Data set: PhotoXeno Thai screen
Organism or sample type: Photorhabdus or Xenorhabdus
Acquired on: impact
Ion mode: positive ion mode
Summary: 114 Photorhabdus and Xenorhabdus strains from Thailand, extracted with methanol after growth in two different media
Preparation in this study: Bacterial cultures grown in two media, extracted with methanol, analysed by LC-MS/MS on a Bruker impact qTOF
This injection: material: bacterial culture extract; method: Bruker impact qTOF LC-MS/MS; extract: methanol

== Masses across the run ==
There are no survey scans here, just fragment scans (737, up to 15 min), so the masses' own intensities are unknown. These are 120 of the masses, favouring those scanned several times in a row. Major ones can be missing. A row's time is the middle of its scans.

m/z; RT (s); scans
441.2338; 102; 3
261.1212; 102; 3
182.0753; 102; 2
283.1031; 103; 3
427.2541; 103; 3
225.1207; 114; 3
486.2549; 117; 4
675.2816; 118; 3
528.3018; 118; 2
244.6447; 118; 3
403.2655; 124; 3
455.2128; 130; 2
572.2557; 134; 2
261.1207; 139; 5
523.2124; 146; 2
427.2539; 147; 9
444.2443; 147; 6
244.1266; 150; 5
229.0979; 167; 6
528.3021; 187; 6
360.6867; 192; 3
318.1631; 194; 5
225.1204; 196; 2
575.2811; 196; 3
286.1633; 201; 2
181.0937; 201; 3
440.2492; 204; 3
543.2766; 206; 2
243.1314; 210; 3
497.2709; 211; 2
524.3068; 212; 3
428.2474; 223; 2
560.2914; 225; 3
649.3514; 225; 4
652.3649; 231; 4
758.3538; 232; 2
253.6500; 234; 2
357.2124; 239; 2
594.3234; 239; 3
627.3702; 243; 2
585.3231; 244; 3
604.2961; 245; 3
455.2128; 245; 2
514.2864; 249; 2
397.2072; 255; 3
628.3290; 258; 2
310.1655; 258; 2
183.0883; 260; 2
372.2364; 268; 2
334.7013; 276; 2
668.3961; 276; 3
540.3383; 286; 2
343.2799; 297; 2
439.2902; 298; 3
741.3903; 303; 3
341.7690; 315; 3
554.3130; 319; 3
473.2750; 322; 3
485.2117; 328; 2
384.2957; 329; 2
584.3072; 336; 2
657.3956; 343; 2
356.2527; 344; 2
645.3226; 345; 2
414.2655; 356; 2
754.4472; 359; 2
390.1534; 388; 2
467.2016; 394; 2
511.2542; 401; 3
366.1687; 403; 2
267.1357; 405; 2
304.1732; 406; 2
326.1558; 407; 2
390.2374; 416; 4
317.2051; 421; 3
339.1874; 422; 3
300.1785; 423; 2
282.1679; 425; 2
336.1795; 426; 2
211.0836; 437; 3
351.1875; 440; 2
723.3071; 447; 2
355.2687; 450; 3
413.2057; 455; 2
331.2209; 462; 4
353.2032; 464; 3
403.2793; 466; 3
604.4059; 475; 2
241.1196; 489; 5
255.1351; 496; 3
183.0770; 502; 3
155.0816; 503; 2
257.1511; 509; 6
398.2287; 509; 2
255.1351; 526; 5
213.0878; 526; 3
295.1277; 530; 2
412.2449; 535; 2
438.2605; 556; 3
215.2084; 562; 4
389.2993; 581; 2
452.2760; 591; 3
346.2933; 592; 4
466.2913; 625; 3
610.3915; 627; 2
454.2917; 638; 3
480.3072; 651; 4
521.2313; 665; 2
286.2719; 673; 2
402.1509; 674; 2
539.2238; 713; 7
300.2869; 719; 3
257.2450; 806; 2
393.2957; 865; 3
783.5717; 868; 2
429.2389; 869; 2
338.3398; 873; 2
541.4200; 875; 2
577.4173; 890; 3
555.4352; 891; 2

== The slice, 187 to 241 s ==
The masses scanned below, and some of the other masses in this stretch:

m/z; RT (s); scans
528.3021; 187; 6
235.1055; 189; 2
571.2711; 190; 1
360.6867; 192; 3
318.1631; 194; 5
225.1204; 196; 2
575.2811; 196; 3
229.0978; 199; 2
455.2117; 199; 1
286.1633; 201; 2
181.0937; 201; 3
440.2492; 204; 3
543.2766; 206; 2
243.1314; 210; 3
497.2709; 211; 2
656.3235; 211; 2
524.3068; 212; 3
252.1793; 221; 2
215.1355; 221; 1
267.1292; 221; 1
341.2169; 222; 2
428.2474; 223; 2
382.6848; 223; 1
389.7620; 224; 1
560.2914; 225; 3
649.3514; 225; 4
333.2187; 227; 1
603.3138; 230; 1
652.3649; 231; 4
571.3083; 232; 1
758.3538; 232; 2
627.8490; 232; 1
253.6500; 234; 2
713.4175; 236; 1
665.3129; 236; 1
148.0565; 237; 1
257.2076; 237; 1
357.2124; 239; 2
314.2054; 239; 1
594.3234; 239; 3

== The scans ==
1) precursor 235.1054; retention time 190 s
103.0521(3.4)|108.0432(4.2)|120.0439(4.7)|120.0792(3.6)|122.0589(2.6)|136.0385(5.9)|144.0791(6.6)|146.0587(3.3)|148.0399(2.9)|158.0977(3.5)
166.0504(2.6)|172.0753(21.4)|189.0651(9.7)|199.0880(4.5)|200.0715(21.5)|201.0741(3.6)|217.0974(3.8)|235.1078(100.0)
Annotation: C12H15N2O3+; most likely C12H14N2O3 as [M+H]+. No structure assigned. Confidence 0.94.
Peak assignments: 235.1078: precursor | 217.0974: C12H13N2O2+ (H2O lost) | 200.0715: C12H10NO2+ (H2O + NH3 lost) | 189.0651: C10H9N2O2+ (C2H6O lost) | 172.0753: C11H10NO+ (CH5NO2 lost) | 166.0504: C8H8NO3+ (C4H7N lost) | 148.0399: C8H6NO2+ (C4H9NO lost) | 146.0587: C9H8NO+ (C3H7NO2 lost) | 144.0791: C10H10N+ (C2H5NO3 lost) | 136.0385: C7H6NO2+ (C5H9NO lost) | 122.0589: C7H8NO+ | 120.0439: C7H6NO+ | 108.0432: C6H6NO+ | 103.0521: C8H7+

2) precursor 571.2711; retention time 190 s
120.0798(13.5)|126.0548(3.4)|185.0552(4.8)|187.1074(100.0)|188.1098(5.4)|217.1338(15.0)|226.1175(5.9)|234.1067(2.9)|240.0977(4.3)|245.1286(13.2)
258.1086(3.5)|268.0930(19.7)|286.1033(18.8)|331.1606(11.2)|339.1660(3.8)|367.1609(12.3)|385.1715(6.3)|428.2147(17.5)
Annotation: Tentative composition C24H39N6O10+. A better scan would help confirm this. Confidence 0.70.
Peak assignments: 226.1175: C10H16N3O3+ | 217.1338: C13H17N2O+ | 187.1074: C8H15N2O3+

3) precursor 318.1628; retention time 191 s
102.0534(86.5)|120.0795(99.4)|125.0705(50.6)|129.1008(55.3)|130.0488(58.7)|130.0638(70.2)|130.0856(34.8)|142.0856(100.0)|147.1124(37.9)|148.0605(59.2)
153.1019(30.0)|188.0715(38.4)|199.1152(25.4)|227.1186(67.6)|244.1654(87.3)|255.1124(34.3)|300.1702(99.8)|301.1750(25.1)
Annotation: Tentative composition C13H24N3O6+. Confidence 0.60.
Peak assignments: 244.1654: C11H22N3O3+ (C2H2O3 lost) | 188.0715: C11H10NO2+ | 153.1019: C8H13N2O+ | 148.0605: C5H10NO4+ | 147.1124: C6H15N2O2+ | 142.0856: C7H12NO2+ | 130.0856: C6H12NO2+ | 130.0638: C9H8N+ | 130.0488: C5H8NO3+ | 129.1008: C6H13N2O+ | 125.0705: C6H9N2O+ | 102.0534: C4H8NO2+

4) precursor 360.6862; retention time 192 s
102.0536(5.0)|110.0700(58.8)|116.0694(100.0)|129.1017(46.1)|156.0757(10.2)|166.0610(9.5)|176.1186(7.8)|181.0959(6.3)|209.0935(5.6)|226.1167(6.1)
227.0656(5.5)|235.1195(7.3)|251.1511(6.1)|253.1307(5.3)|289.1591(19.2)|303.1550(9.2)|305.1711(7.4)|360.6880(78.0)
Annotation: Fragments with one fitting formula: 116.0694 C5H10NO2+, 102.0536 C4H8NO2+.

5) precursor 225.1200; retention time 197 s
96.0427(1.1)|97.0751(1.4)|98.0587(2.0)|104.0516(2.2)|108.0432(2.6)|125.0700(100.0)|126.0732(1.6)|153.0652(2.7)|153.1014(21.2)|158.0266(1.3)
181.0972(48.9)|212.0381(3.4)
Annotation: Ion formula C11H17N2O3+; adduct and structure open. A better scan would help confirm this. Confidence 0.93.
Peak assignments: 181.0972: C9H13N2O2+ (C2H4O lost) | 153.1014: C8H13N2O+ (C3H4O2 lost) | 125.0700: C6H9N2O+

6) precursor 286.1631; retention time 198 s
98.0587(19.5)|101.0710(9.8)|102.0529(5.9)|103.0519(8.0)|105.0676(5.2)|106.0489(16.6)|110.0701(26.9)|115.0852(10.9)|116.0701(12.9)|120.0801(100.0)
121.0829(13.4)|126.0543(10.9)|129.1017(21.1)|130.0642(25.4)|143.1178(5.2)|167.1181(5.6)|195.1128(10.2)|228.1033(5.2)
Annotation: Fragments with one fitting formula: 116.0701 C5H10NO2+, 115.0852 C5H11N2O+, 106.0489 C3H8NO3+, 102.0529 C4H8NO2+, 101.0710 C4H9N2O+.

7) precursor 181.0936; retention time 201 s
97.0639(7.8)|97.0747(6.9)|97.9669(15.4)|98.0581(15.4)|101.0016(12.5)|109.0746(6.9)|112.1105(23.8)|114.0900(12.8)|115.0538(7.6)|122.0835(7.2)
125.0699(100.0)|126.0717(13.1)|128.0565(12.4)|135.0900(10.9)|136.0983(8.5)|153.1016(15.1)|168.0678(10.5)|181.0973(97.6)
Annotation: Tentative composition C9H13N2O2+. A better scan would help confirm this. Confidence 0.81.
Peak assignments: 181.0973: precursor | 153.1016: C8H13N2O+ (CO lost) | 135.0900: C8H11N2+ (CH2O2 lost) | 125.0699: C6H9N2O+ (C3H4O lost) | 114.0900: C6H12NO+ (C3HNO lost) | 109.0746: C6H9N2+ (C3H4O2 lost) | 98.0581: C5H8NO+ (C4H5NO lost) | 97.0747: C5H9N2+ (C4H4O2 lost) | 97.0639: C6H9O+ (C3H4N2O lost)

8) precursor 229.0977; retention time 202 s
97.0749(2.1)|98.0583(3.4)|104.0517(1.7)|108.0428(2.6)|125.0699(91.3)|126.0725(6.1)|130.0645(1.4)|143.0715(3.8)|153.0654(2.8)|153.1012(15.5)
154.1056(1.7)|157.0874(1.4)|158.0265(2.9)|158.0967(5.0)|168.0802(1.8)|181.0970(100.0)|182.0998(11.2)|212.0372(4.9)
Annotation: [M+H]+ of C10H16N2O2S; a weak lead is cyclo(methionylpropyl), CSCCC1NC(=O)C2CCCN2C1=O or something close to it. Confidence 0.58.
Peak assignments: 181.0970: C9H13N2O2+ (CH4S lost) | 153.1012: C8H13N2O+ (C2H4OS lost) | 125.0699: C6H9N2O+

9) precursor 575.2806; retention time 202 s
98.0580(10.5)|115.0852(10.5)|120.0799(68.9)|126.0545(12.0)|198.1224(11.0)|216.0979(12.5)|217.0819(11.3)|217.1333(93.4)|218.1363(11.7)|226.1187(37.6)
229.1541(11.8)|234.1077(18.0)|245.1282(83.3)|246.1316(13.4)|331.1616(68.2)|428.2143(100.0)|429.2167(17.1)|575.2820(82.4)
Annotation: [M+H]+ of C27H38N6O8; probably NC(=O)CCC(NC(=O)C1CCCN1C(=O)C1CCCN1C(=O)C(N)Cc1ccccc1)C(=O)NC(CO)C(=O)O or a near isomer. Confidence 0.76.
Peak assignments: 575.2820: precursor | 234.1077: C8H16N3O5+ | 229.1541: C11H21N2O3+ | 217.1333: C13H17N2O+ | 198.1224: C9H16N3O2+ | 126.0545: C6H8NO2+ | 115.0852: C5H11N2O+

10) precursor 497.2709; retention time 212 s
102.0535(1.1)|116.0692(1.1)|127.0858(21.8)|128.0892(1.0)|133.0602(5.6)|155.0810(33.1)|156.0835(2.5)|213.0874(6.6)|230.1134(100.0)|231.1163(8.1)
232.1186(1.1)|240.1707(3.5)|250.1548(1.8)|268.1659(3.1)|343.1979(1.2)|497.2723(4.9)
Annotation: [M+H]+ of C22H36N6O7; a weak lead is CCC(C)C(NC(=O)C1CCCN1C(=O)CN)C(=O)N1CCCC1C(=O)NC(CC(N)=O)C(=O)O or something close to it. Confidence 0.52. Likely class: Polypeptides.
Peak assignments: 497.2723: precursor | 230.1134: C9H16N3O4+ | 155.0810: C7H11N2O2+ | 133.0602: C4H9N2O3+ | 127.0858: C6H11N2O+

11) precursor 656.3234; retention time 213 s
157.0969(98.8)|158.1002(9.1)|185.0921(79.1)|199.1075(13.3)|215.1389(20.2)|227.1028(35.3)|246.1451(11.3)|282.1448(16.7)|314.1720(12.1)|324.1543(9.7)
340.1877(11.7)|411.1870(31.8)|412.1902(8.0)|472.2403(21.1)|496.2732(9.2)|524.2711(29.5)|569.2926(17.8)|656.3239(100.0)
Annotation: [M+H]+ of C28H45N7O11; a weak lead is CCC(C)C(NC(=O)C(CCC(=O)O)NC(=O)C1CCCN1C(=O)C1CCCN1C(=O)C(N)CO)C(=O)NC(CC(N)=O)C(=O)O or something close to it. Confidence 0.51.
Ranked candidates for C28H45N7O11 [M+H]+: 28% CCC(C)C(NC(=O)C(CCC(=O)O)NC(=O)C1CCCN1C(=O)C1CCCN1C(=O)C(N)CO)C(=O)NC(CC(N)=O)C(=O)O | 72% not listed
Peak assignments: 656.3239: precursor | 569.2926: C25H41N6O9+ (C3H5NO2 lost) | 524.2711: C24H38N5O8+ | 215.1389: C10H19N2O3+ | 199.1075: C9H15N2O3+ | 185.0921: C8H13N2O3+ | 157.0969: C7H13N2O2+

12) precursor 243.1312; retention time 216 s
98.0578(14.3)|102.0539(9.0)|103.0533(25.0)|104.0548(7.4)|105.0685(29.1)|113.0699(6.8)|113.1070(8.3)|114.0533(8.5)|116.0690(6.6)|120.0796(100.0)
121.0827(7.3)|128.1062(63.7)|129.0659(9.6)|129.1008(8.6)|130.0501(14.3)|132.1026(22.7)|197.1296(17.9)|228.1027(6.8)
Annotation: C11H19N2O4+; most likely C11H18N2O4 as [M+H]+. No structure assigned. A better scan would help confirm this. Confidence 0.79.
Ranked candidates for C11H18N2O4 [M+H]+: 10% Pyroglutamylleucine, CC(C)CC(NC(=O)C1CCC(=O)N1)C(=O)O | 4% CC(C)CC1NC(=O)C(CCC(=O)O)NC1=O | 86% not listed
Peak assignments: 197.1296: C10H17N2O2+ (CH2O2 lost) | 132.1026: C6H14NO2+ | 130.0501: C5H8NO3+ | 129.1008: C6H13N2O+ | 129.0659: C5H9N2O2+ | 128.1062: C7H14NO+ | 116.0690: C5H10NO2+ | 114.0533: C5H8NO2+ | 113.1070: C6H13N2+ | 113.0699: C5H9N2O+ | 105.0685: C8H9+ | 103.0533: C8H7+ | 102.0539: C4H8NO2+ | 98.0578: C5H8NO+

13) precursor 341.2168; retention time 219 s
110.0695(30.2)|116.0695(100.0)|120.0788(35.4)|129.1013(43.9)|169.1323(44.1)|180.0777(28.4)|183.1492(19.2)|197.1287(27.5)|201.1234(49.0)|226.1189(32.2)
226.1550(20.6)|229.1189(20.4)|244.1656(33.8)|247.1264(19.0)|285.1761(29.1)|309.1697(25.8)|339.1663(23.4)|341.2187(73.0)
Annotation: C16H29N4O4+; most likely C16H28N4O4 as [M+H]+. No structure assigned. Confidence 0.91.
Ranked candidates for C16H28N4O4 [M+H]+: 44% Pro-Lys-Pro, NCCCCC(NC(=O)C1CCCN1)C(=O)N1CCCC1C(=O)O | 5% prolylprolyllysine, NCCCCC(NC(=O)C1CCCN1C(=O)C1CCCN1)C(=O)O | 51% not listed
Peak assignments: 341.2187: precursor | 285.1761: C14H25N2O4+ (C2H4N2 lost) | 244.1656: C11H22N3O3+ (C5H7NO lost) | 226.1550: C11H20N3O2+ | 201.1234: C9H17N2O3+ | 197.1287: C10H17N2O2+ | 183.1492: C10H19N2O+ | 169.1323: C9H17N2O+ | 129.1013: C6H13N2O+ | 116.0695: C5H10NO2+ | 110.0695: C5H8N3+

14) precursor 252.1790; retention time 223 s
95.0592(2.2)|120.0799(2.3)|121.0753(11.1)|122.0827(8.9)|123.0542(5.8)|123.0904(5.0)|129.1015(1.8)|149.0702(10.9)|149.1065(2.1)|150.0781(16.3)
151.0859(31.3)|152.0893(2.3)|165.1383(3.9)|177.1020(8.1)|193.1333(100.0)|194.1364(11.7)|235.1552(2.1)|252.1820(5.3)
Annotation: Tentative composition C12H22N5O+. A better scan would help confirm this. Confidence 0.61.
Ranked candidates for C12H21N5O [M+H]+: 12% CC(C)C1C(=O)C(CCCNC(=N)N)=NC=C1N | 5% CCC(C)c1ncc(CCCNC(=N)N)[nH]c1=O (in silico) | 4% Arglecin, CC(C)Cc1ncc(CCCNC(=N)N)[nH]c1=O | 79% not listed
Peak assignments: 252.1820: precursor | 193.1333: C11H17N2O+ (CH5N3 lost) | 177.1020: C10H13N2O+ (C2H9N3 lost) | 151.0859: C8H11N2O+ | 149.0702: C8H9N2O+ | 123.0904: C7H11N2+ | 123.0542: C6H7N2O+ | 121.0753: C7H9N2+

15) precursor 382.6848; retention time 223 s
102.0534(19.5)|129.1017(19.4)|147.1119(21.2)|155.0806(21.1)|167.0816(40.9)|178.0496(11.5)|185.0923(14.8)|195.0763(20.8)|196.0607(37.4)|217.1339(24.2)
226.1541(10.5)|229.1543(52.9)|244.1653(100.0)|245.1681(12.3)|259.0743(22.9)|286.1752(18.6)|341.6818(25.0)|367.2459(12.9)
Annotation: Fragments with one fitting formula: 102.0534 C4H8NO2+.

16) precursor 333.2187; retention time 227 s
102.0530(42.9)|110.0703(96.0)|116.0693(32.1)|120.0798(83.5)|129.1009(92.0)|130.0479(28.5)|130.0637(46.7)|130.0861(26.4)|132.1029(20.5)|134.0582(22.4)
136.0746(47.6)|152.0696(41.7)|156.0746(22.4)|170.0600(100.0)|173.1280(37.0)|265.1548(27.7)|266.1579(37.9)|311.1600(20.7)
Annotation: Neutral losses: C5H8 to 265.1548. Fragments with one fitting formula: 132.1029 C6H14NO2+, 116.0693 C5H10NO2+, 102.0530 C4H8NO2+. Ranked ion formulas (unconfirmed): C16H33N2O3S+ 0.23.

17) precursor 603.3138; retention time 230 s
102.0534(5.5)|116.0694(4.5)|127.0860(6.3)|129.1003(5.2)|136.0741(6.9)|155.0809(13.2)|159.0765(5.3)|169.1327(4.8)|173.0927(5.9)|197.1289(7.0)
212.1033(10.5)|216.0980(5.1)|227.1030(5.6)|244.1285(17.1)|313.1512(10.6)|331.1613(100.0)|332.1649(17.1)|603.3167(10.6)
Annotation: C29H43N6O8+; most likely C29H42N6O8 as [M+H]+. No structure assigned. Confidence 0.87.
Ranked candidates for C29H42N6O8 [M+H]+: 43% CC(C)C(N)C(=O)N1CCCC1C(=O)NC(Cc1ccc(O)cc1)C(=O)N1CCCC1C(=O)NC(CCC(N)=O)C(=O)O | 57% not listed
Peak assignments: 603.3167: precursor | 244.1285: C10H18N3O4+ | 197.1289: C10H17N2O2+ | 173.0927: C7H13N2O3+ | 169.1327: C9H17N2O+ | 159.0765: C6H11N2O3+ | 155.0809: C7H11N2O2+ | 136.0741: C8H10NO+ | 127.0860: C6H11N2O+ | 116.0694: C5H10NO2+ | 102.0534: C4H8NO2+

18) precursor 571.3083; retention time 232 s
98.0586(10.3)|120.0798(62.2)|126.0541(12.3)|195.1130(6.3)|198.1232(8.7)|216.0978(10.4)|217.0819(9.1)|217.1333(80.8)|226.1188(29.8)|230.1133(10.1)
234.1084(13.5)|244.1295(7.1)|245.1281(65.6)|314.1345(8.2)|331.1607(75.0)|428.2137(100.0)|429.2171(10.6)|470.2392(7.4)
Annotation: C25H43N6O9+; most likely C25H42N6O9 as [M+H]+. No structure assigned. A better scan would help confirm this. Confidence 0.80.
Ranked candidates for C25H42N6O9 [M+H]+: 10% CCC(C)C(NC(=O)C(N)CCC(=O)O)C(=O)NC(C(=O)N1CCCC1C(=O)NC(CC(N)=O)C(=O)O)C(C)C | 90% not listed
Peak assignments: 230.1133: C9H16N3O4+ | 217.1333: C13H17N2O+ | 216.0978: C8H14N3O4+ | 198.1232: C9H16N3O2+ | 195.1130: C10H15N2O2+ | 126.0541: C6H8NO2+ | 98.0586: C5H8NO+

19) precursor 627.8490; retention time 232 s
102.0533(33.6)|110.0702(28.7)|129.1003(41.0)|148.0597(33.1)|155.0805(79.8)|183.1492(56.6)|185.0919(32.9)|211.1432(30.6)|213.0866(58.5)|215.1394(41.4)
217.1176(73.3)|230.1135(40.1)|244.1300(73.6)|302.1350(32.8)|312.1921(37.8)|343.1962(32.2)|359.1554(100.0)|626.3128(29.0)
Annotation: Fragments with one fitting formula: 102.0533 C4H8NO2+.

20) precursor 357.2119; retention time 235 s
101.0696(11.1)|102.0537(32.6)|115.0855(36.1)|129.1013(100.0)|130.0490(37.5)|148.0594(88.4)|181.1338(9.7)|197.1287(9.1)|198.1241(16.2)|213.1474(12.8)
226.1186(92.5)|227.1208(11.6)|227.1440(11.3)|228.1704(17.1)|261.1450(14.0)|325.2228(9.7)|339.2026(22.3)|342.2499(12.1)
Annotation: C16H29N4O5+; most likely C16H28N4O5 as [M+H]+. No structure assigned. A better scan would help confirm this. Confidence 0.86.
Ranked candidates for C16H28N4O5 [M+H]+: 14% Pro-Gln-Ile, CCC(C)C(NC(=O)C(CCC(N)=O)NC(=O)C1CCCN1)C(=O)O | 86% not listed
Peak assignments: 339.2026: C16H27N4O4+ (H2O lost) | 261.1450: C11H21N2O5+ (C5H8N2 lost) | 228.1704: C11H22N3O2+ | 213.1474: C12H21O3+ | 197.1287: C10H17N2O2+ | 181.1338: C10H17N2O+ | 148.0594: C5H10NO4+ | 130.0490: C5H8NO3+ | 129.1013: C6H13N2O+ | 115.0855: C5H11N2O+ | 102.0537: C4H8NO2+ | 101.0696: C4H9N2O+

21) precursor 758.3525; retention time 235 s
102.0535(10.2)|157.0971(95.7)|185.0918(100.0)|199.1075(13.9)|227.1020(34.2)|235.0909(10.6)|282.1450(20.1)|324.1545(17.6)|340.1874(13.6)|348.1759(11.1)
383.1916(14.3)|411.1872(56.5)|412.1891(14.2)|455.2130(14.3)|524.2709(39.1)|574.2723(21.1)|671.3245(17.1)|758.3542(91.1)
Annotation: Tentative composition C32H52N7O14+. Confidence 0.68.
Peak assignments: 758.3542: precursor | 671.3245: C29H47N6O12+ (C3H5NO2 lost) | 199.1075: C9H15N2O3+ | 185.0918: C8H13N2O3+ | 157.0971: C7H13N2O2+ | 102.0535: C4H8NO2+

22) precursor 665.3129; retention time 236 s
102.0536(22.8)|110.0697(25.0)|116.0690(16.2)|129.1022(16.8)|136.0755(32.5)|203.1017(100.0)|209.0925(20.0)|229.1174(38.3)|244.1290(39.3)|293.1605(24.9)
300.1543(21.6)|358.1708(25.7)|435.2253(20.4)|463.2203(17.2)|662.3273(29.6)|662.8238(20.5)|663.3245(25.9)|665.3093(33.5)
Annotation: C30H45N6O11+; most likely C30H44N6O11 as [M+H]+. No structure assigned. A better scan would help confirm this. Confidence 0.78.
Peak assignments: 665.3093: precursor | 136.0755: C8H10NO+ | 129.1022: C6H13N2O+ | 116.0690: C5H10NO2+ | 110.0697: C5H8N3+ | 102.0536: C4H8NO2+

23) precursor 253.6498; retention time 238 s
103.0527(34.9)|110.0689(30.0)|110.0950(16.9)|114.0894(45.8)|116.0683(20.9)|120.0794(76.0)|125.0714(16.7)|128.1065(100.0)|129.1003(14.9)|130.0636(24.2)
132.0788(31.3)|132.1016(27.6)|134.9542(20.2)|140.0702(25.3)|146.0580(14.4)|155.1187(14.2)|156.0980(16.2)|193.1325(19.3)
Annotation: Not annotated.

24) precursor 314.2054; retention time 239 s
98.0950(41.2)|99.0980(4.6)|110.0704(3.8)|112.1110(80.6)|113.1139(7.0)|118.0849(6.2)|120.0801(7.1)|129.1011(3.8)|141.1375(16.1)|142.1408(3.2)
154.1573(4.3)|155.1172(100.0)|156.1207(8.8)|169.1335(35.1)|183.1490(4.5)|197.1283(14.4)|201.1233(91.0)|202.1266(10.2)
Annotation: C15H28N3O4+; most likely C15H27N3O4 as [M+H]+. No structure assigned. Confidence 0.71. Likely class: Carboxylic acids and derivatives.
Peak assignments: 201.1233: C9H17N2O3+ | 197.1283: C10H17N2O2+ | 183.1490: C10H19N2O+ | 169.1335: C9H17N2O+ | 155.1172: C8H15N2O+ | 154.1573: C10H20N+ | 141.1375: C8H17N2+ | 118.0849: C5H12NO2+ | 112.1110: C7H14N+ | 98.0950: C6H12N+

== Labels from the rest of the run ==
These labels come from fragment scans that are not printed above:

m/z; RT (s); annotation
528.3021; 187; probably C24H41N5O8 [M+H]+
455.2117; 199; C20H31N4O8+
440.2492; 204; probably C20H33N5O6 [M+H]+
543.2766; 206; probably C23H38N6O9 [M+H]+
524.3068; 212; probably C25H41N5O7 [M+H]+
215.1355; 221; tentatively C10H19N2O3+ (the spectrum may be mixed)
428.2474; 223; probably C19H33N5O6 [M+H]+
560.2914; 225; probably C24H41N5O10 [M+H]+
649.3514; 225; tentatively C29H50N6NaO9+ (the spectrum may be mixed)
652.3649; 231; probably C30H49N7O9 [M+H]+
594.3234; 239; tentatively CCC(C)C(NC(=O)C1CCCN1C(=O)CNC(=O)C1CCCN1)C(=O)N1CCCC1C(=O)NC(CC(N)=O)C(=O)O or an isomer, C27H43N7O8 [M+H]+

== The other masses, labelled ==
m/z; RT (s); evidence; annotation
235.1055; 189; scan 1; probably C12H14N2O3 [M+H]+
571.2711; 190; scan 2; tentatively C24H39N6O10+
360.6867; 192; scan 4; unassigned
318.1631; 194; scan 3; tentatively C13H24N3O6+
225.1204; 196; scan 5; probably C11H17N2O3+
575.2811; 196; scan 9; likely NC(=O)CCC(NC(=O)C1CCCN1C(=O)C1CCCN1C(=O)C(N)Cc1ccccc1)C(=O)NC(CO)C(=O)O or an isomer, C27H38N6O8 [M+H]+
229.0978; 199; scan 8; tentatively cyclo(methionylpropyl) or an isomer, C10H16N2O2S [M+H]+
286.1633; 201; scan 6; unassigned
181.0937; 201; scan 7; tentatively C9H13N2O2+
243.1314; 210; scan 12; probably C11H18N2O4 [M+H]+
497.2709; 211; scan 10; tentatively CCC(C)C(NC(=O)C1CCCN1C(=O)CN)C(=O)N1CCCC1C(=O)NC(CC(N)=O)C(=O)O or an isomer, C22H36N6O7 [M+H]+
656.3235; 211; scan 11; tentatively CCC(C)C(NC(=O)C(CCC(=O)O)NC(=O)C1CCCN1C(=O)C1CCCN1C(=O)C(N)CO)C(=O)NC(CC(N)=O)C(=O)O or an isomer, C28H45N7O11 [M+H]+
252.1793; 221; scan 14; tentatively C12H22N5O+
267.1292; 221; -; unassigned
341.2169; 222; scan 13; probably C16H28N4O4 [M+H]+
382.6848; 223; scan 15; unassigned
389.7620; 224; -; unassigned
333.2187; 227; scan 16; unassigned
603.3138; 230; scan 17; probably C29H42N6O8 [M+H]+
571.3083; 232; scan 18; probably C25H42N6O9 [M+H]+
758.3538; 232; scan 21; tentatively C32H52N7O14+
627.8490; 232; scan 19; unassigned
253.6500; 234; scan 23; unassigned
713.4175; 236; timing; probably [2M+H]+ of the molecule that gives 357.2124 (C16H28N4O5)
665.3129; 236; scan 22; probably C30H44N6O11 [M+H]+
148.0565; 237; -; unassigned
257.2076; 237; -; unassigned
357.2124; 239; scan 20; probably C16H28N4O5 [M+H]+
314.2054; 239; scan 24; probably C15H27N3O4 [M+H]+

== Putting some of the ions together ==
- At 239 s, 2 masses probably come from one molecule, C16H28N4O5: 357.2124 [M+H]+ and 713.4175 [2M+H]+.